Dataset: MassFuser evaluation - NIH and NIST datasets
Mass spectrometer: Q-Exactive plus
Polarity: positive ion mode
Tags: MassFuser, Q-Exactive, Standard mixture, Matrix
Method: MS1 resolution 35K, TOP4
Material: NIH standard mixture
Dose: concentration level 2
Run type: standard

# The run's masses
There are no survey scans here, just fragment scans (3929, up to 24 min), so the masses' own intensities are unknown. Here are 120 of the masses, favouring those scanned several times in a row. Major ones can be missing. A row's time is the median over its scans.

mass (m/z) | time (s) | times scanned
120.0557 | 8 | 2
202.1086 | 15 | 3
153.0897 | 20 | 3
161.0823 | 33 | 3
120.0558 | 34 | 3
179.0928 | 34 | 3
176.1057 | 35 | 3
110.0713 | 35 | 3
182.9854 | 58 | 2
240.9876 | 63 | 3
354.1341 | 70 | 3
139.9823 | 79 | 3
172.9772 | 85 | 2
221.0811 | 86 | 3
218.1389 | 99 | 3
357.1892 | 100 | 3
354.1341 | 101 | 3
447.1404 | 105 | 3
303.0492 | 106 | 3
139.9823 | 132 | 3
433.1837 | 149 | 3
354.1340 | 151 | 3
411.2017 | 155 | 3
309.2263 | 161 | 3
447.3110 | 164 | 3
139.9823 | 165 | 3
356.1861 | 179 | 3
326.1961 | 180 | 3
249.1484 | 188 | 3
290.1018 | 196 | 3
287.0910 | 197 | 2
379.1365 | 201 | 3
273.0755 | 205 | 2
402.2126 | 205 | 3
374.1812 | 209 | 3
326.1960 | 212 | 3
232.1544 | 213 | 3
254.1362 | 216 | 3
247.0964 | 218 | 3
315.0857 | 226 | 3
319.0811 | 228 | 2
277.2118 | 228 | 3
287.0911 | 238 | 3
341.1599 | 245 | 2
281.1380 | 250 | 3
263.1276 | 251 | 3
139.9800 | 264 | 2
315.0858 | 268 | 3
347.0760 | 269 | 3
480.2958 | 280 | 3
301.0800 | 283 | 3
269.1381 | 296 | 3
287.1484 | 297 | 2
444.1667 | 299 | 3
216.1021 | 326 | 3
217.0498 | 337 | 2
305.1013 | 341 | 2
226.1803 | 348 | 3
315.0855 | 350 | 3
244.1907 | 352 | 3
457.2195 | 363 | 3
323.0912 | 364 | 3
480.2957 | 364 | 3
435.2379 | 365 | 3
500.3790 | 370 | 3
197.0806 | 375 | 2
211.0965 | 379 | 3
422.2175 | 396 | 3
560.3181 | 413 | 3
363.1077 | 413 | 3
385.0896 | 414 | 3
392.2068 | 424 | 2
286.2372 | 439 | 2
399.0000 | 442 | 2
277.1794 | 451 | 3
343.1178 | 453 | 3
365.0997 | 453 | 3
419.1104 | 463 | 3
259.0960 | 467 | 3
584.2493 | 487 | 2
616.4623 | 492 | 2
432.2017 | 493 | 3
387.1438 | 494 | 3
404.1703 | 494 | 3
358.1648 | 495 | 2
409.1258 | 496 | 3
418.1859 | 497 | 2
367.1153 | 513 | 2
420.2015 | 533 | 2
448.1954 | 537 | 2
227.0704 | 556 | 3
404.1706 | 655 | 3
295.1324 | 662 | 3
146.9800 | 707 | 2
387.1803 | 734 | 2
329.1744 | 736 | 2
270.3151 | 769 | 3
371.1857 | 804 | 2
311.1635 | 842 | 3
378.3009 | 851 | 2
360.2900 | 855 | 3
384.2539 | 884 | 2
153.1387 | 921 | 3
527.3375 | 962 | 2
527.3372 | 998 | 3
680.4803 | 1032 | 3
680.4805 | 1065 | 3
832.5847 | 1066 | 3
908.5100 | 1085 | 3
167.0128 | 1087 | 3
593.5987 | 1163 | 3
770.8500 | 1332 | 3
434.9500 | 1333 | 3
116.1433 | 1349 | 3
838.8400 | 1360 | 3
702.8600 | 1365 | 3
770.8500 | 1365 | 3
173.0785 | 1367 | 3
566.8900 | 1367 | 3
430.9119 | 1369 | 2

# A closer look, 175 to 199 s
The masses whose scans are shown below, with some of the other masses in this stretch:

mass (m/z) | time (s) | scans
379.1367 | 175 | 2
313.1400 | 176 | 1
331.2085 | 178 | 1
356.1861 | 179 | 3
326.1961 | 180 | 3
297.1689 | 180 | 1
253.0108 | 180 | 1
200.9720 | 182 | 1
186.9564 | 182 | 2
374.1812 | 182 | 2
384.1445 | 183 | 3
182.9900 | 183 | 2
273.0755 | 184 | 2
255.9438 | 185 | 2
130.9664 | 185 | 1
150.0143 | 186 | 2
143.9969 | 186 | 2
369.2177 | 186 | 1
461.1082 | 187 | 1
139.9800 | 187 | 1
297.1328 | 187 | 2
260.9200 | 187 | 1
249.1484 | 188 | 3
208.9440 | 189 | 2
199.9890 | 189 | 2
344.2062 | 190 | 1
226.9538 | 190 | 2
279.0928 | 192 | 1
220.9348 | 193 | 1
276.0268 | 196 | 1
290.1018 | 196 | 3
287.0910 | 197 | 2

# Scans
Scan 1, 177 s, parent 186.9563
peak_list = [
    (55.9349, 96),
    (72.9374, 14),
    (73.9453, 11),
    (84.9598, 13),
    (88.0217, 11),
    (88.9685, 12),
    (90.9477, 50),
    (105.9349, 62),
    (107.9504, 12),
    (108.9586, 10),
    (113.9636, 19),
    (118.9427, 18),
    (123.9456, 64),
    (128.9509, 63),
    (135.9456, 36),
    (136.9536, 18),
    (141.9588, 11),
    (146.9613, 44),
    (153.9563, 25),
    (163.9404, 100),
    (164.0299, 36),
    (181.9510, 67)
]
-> Likely inorganic or metal-containing ion.

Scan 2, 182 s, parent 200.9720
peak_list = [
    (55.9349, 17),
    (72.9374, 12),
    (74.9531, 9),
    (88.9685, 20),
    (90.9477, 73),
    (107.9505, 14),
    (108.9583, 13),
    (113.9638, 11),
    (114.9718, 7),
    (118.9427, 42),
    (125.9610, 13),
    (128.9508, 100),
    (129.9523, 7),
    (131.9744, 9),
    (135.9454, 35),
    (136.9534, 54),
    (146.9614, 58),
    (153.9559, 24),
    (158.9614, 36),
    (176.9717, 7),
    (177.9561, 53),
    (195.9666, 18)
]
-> Likely inorganic or metal-containing ion.

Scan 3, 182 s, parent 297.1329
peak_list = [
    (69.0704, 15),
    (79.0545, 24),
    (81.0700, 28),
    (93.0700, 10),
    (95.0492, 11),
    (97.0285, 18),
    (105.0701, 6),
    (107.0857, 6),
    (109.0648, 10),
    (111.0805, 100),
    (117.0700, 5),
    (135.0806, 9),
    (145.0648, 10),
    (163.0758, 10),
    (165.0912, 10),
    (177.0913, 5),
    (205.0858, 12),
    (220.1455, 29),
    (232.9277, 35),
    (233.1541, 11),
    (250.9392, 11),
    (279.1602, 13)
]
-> Best ion formula, uncertain: C15H21O6+.
Assigned peaks: 205.0858: C12H13O3+ loss of C3H8O3 | 177.0913: C11H13O2+ | 165.0912: C10H13O2+ | 163.0758: C10H11O2+ | 145.0648: C10H9O+ | 135.0806: C9H11O+ | 117.0700: C9H9+ | 111.0805: C7H11O+ | 109.0648: C7H9O+ | 107.0857: C8H11+ | 105.0701: C8H9+ | 97.0285: C5H5O2+ | 95.0492: C6H7O+ | 93.0700: C7H9+ | 81.0700: C6H9+ | 79.0545: C6H7+ | 69.0704: C5H9+

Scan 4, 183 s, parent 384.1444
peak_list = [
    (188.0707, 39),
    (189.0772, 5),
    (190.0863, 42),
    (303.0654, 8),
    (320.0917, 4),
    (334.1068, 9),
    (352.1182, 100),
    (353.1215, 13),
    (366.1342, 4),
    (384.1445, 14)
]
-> Neutral formula C21H21NO6 ([M+H]+); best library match Rhoeadine, SMILES COC1OC2c3cc4c(cc3CCN(C)C2c2ccc3c(c21)OCO3)OCO4.
Assigned peaks: 384.1445: C21H22NO6+ precursor | 366.1342: C21H20NO5+ loss of H2O | 352.1182: C20H18NO5+ loss of CH4O | 334.1068: C20H16NO4+ | 320.0917: C19H14NO4+ | 303.0654: C19H11O4+ | 190.0863: C11H12NO2+ | 188.0707: C11H10NO2+

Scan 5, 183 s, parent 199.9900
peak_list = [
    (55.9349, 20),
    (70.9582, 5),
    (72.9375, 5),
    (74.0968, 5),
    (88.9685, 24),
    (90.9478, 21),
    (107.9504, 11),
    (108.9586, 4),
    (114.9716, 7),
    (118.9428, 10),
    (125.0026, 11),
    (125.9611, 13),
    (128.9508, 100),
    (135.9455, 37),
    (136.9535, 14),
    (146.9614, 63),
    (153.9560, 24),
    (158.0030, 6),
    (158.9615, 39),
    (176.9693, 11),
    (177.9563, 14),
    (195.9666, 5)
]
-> Likely inorganic or metal-containing ion.

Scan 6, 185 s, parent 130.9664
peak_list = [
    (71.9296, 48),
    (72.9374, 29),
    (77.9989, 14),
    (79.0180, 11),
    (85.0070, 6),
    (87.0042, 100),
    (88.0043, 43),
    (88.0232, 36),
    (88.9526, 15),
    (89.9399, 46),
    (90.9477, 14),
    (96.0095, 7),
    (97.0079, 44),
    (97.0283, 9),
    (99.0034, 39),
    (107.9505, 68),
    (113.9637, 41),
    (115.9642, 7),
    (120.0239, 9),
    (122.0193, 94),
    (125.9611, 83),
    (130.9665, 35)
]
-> Reads as iron adduct ion (FeC2H5NO2+).

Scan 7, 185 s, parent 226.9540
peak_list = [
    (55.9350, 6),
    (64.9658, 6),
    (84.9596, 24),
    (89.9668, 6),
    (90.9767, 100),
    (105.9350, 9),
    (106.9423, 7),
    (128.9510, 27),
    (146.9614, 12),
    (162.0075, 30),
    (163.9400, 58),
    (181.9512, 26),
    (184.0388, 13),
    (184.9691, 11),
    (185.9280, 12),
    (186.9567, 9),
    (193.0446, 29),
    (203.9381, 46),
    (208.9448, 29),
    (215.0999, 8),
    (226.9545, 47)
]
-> Likely salt cluster ion.

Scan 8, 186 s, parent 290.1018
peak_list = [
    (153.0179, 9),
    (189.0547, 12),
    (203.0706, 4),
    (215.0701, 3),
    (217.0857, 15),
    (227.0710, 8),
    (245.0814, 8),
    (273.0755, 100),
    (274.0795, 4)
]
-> Ion C15H16NO5+, likely [M+NH4]+ of C15H12O5; structure open.
Assigned peaks: 273.0755: C15H13O5+ loss of NH3 | 245.0814: C14H13O4+ loss of CH3NO | 227.0710: C14H11O3+ loss of CH5NO2 | 217.0857: C13H13O3+ loss of C2H3NO2 | 189.0547: C11H9O3+ | 153.0179: C7H5O4+
Candidates for C15H12O5 [M+NH4]+, with the chance of each: 7-methoxy-8-(3-methyl-5-oxo-2H-furan-4-yl)chromen-2-one, COc1ccc2ccc(=O)oc2c1C1=C(C)COC1=O 0.39 | 7-methoxy-8-(4-methyl-5-oxo-2H-furan-3-yl)chromen-2-one, COc1ccc2ccc(=O)oc2c1C1=C(C)C(=O)OC1 0.18 | 7-methoxy-6-(4-methyl-5-oxo-2H-furan-2-yl)chromen-2-one, COc1cc2oc(=O)ccc2cc1C1C=C(C)C(=O)O1 0.04 | other 0.39

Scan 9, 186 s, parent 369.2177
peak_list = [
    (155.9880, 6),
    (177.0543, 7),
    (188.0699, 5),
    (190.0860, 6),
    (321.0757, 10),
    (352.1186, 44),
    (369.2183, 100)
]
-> Best ion formula, uncertain: C22H29N2O3+. A better scan would help confirm this.

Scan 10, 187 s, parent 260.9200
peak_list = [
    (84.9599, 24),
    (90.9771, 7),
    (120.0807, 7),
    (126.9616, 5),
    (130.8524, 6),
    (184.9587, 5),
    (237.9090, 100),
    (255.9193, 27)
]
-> Likely inorganic or metal-containing ion.

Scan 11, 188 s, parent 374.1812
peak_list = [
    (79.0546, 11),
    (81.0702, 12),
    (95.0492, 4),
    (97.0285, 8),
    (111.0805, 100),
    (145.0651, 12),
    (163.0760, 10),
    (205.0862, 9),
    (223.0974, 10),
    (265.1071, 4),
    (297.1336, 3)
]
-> Tentative: [(E)-3-acetyloxy-7-hydroxy-6-methoxy-7-(6-oxo-2,3-dihydropyran-2-yl)hept-4-en-2-yl] acetate (C17H24O8, [M+NH4]+), COC(C=CC(OC(C)=O)C(C)OC(C)=O)C(O)C1CC=CC(=O)O1, or a close isomer.
Assigned peaks: 297.1336: C15H21O6+ loss of C2H7NO2 | 265.1071: C14H17O5+ | 223.0974: C12H15O4+ | 205.0862: C12H13O3+ | 163.0760: C10H11O2+ | 145.0651: C10H9O+ | 111.0805: C7H11O+ | 97.0285: C5H5O2+ | 95.0492: C6H7O+ | 81.0702: C6H9+ | 79.0546: C6H7+

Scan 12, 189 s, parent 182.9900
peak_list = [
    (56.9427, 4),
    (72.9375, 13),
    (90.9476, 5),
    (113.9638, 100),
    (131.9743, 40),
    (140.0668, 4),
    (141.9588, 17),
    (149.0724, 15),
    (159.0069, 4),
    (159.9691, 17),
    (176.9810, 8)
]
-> Likely inorganic or metal-containing ion.

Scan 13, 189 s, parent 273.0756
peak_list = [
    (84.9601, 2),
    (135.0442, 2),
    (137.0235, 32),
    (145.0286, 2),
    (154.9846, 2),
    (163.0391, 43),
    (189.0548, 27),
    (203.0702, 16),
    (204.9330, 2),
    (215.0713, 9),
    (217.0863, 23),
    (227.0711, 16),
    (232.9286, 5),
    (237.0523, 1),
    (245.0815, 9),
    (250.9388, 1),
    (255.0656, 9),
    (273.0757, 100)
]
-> Composition C15H13O5+; not identified further.
Assigned peaks: 273.0757: C15H13O5+ precursor | 255.0656: C15H11O4+ loss of H2O | 245.0815: C14H13O4+ loss of CO | 227.0711: C14H11O3+ loss of CH2O2 | 217.0863: C13H13O3+ loss of C2O2 | 215.0713: C13H11O3+ loss of C2H2O2 | 203.0702: C12H11O3+ loss of C3H2O2 | 189.0548: C11H9O3+ loss of C4H4O2 | 163.0391: C9H7O3+ | 145.0286: C9H5O2+ | 137.0235: C7H5O3+ | 135.0442: C8H7O2+

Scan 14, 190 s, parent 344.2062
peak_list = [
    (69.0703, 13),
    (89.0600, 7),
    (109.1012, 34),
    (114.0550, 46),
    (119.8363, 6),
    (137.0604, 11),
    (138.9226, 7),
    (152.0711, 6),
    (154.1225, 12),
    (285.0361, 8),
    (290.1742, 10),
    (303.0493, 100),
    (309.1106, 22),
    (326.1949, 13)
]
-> Composition C17H30NO6+; not identified further.

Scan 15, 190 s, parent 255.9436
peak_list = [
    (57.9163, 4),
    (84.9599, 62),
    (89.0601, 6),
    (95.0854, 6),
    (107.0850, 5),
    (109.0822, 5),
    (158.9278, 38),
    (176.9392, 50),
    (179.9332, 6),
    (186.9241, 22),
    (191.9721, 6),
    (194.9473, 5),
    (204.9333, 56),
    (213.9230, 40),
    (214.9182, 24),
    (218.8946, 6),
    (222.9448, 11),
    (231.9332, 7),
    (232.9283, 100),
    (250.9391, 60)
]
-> Likely inorganic or metal-containing ion.

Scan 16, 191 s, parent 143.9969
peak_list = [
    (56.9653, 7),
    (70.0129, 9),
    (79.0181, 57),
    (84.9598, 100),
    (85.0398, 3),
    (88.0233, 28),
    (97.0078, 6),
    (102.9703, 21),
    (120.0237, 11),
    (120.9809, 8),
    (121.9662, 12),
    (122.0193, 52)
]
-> Likely inorganic or metal-containing ion. A better scan would help confirm this.

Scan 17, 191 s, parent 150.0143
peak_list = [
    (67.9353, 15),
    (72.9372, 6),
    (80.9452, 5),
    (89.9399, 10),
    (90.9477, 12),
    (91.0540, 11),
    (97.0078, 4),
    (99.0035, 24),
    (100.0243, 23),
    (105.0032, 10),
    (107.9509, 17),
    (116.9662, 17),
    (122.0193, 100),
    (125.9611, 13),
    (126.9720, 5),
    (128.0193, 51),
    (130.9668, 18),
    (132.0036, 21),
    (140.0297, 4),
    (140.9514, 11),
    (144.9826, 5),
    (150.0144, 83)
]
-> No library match. No confident formula. Neutral losses: H2O to 132.0036, CO to 122.0193.

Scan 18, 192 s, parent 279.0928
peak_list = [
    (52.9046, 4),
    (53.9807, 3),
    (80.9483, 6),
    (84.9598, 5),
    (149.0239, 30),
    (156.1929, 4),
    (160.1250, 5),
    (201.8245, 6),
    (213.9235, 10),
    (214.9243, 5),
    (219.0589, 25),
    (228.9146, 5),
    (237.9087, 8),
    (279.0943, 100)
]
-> Composition C18H16OP+; not identified further. A better scan would help confirm this.

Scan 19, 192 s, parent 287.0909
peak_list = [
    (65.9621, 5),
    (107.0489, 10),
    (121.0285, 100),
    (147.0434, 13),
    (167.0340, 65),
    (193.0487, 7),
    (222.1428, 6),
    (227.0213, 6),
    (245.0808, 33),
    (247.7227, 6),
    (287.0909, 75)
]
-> Ion C16H15O5+, likely [M+H]+ of C16H14O5; structure open.
Assigned peaks: 287.0909: C16H15O5+ precursor | 245.0808: C14H13O4+ loss of C2H2O | 193.0487: C10H9O4+ loss of C6H6O | 167.0340: C8H7O4+ | 147.0434: C9H7O2+ | 121.0285: C7H5O2+ | 107.0489: C7H7O+

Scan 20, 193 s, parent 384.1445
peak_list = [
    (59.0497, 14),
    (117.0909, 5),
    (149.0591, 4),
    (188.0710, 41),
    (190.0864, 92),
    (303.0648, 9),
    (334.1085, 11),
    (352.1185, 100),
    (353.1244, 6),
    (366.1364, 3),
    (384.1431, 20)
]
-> C21H21NO6, [M+H]+: Rhoeadine or an isomer (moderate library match). COC1OC2c3cc4c(cc3CCN(C)C2c2ccc3c(c21)OCO3)OCO4.
Assigned peaks: 384.1431: C21H22NO6+ precursor | 352.1185: C20H18NO5+ loss of CH4O | 334.1085: C20H16NO4+ | 303.0648: C19H11O4+ | 190.0864: C11H12NO2+ | 188.0710: C11H10NO2+ | 149.0591: C9H9O2+

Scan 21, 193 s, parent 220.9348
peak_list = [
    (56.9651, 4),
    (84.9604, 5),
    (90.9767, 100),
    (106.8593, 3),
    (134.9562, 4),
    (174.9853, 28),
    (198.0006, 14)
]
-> Likely inorganic or metal-containing ion. A better scan would help confirm this.

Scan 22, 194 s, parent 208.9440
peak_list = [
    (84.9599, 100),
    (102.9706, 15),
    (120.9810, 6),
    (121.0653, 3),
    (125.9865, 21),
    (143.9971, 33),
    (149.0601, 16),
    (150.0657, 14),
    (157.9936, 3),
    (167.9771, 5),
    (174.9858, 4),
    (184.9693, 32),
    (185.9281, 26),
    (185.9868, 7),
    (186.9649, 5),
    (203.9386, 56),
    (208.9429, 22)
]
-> Likely inorganic or metal-containing ion.

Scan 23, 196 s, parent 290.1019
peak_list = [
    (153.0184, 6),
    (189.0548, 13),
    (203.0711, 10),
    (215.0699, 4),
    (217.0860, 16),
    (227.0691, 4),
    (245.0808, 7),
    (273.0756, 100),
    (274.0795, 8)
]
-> Ion C15H16NO5+, likely [M+NH4]+ of C15H12O5; structure open.
Assigned peaks: 273.0756: C15H13O5+ loss of NH3 | 245.0808: C14H13O4+ loss of CH3NO | 217.0860: C13H13O3+ loss of C2H3NO2 | 215.0699: C13H11O3+ loss of C2H5NO2 | 203.0711: C12H11O3+ loss of C3H5NO2 | 189.0548: C11H9O3+ | 153.0184: C7H5O4+
Candidates for C15H12O5 [M+NH4]+, with the chance of each: 7-methoxy-8-(3-methyl-5-oxo-2H-furan-4-yl)chromen-2-one, COc1ccc2ccc(=O)oc2c1C1=C(C)COC1=O 0.39 | 7-methoxy-8-(4-methyl-5-oxo-2H-furan-3-yl)chromen-2-one, COc1ccc2ccc(=O)oc2c1C1=C(C)C(=O)OC1 0.18 | 7-methoxy-6-(4-methyl-5-oxo-2H-furan-2-yl)chromen-2-one, COc1cc2oc(=O)ccc2cc1C1C=C(C)C(=O)O1 0.04 | other 0.39

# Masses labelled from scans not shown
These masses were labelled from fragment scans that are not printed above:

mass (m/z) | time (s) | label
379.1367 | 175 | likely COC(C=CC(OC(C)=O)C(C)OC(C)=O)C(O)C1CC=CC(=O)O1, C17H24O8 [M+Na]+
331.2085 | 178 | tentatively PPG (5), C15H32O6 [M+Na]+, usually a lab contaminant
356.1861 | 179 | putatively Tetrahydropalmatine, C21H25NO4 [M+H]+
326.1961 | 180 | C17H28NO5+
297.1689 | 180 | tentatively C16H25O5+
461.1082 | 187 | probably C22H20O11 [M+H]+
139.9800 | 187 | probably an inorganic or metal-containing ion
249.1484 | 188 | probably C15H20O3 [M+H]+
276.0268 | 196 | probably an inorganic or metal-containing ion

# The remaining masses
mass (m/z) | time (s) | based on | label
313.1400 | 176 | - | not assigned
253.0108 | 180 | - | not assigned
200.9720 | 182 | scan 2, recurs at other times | probably an inorganic or metal-containing ion (perhaps background, or a peak's tail)
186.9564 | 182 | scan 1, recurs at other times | probably an inorganic or metal-containing ion (perhaps background, or a peak's tail)
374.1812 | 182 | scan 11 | tentatively [(E)-3-acetyloxy-7-hydroxy-6-methoxy-7-(6-oxo-2,3-dihydropyran-2-yl)hept-4-en-2-yl] acetate or an isomer, C17H24O8 [M+NH4]+
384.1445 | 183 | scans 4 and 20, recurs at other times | putatively Rhoeadine, C21H21NO6 [M+H]+ (perhaps background, or a peak's tail)
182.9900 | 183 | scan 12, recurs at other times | probably an inorganic or metal-containing ion (perhaps background, or a peak's tail)
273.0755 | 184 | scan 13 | C15H13O5+
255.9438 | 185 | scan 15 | probably an inorganic or metal-containing ion
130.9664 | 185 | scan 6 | probably an iron adduct ion
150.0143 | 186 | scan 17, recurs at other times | not assigned (perhaps background, or a peak's tail)
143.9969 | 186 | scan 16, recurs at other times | probably an inorganic or metal-containing ion (perhaps background, or a peak's tail)
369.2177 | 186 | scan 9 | tentatively C22H29N2O3+
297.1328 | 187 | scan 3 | tentatively C15H21O6+
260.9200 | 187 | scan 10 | probably an inorganic or metal-containing ion
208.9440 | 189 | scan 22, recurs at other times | probably an inorganic or metal-containing ion (perhaps background, or a peak's tail)
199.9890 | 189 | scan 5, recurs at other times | probably an inorganic or metal-containing ion (perhaps background, or a peak's tail)
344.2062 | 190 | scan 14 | probably C17H30NO6+
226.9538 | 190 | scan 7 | probably a salt cluster ion
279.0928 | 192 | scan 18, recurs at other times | probably C18H16OP+ (perhaps background, or a peak's tail)
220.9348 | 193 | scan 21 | probably an inorganic or metal-containing ion
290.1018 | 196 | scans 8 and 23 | probably C15H12O5 [M+NH4]+
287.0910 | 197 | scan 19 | probably C16H14O5 [M+H]+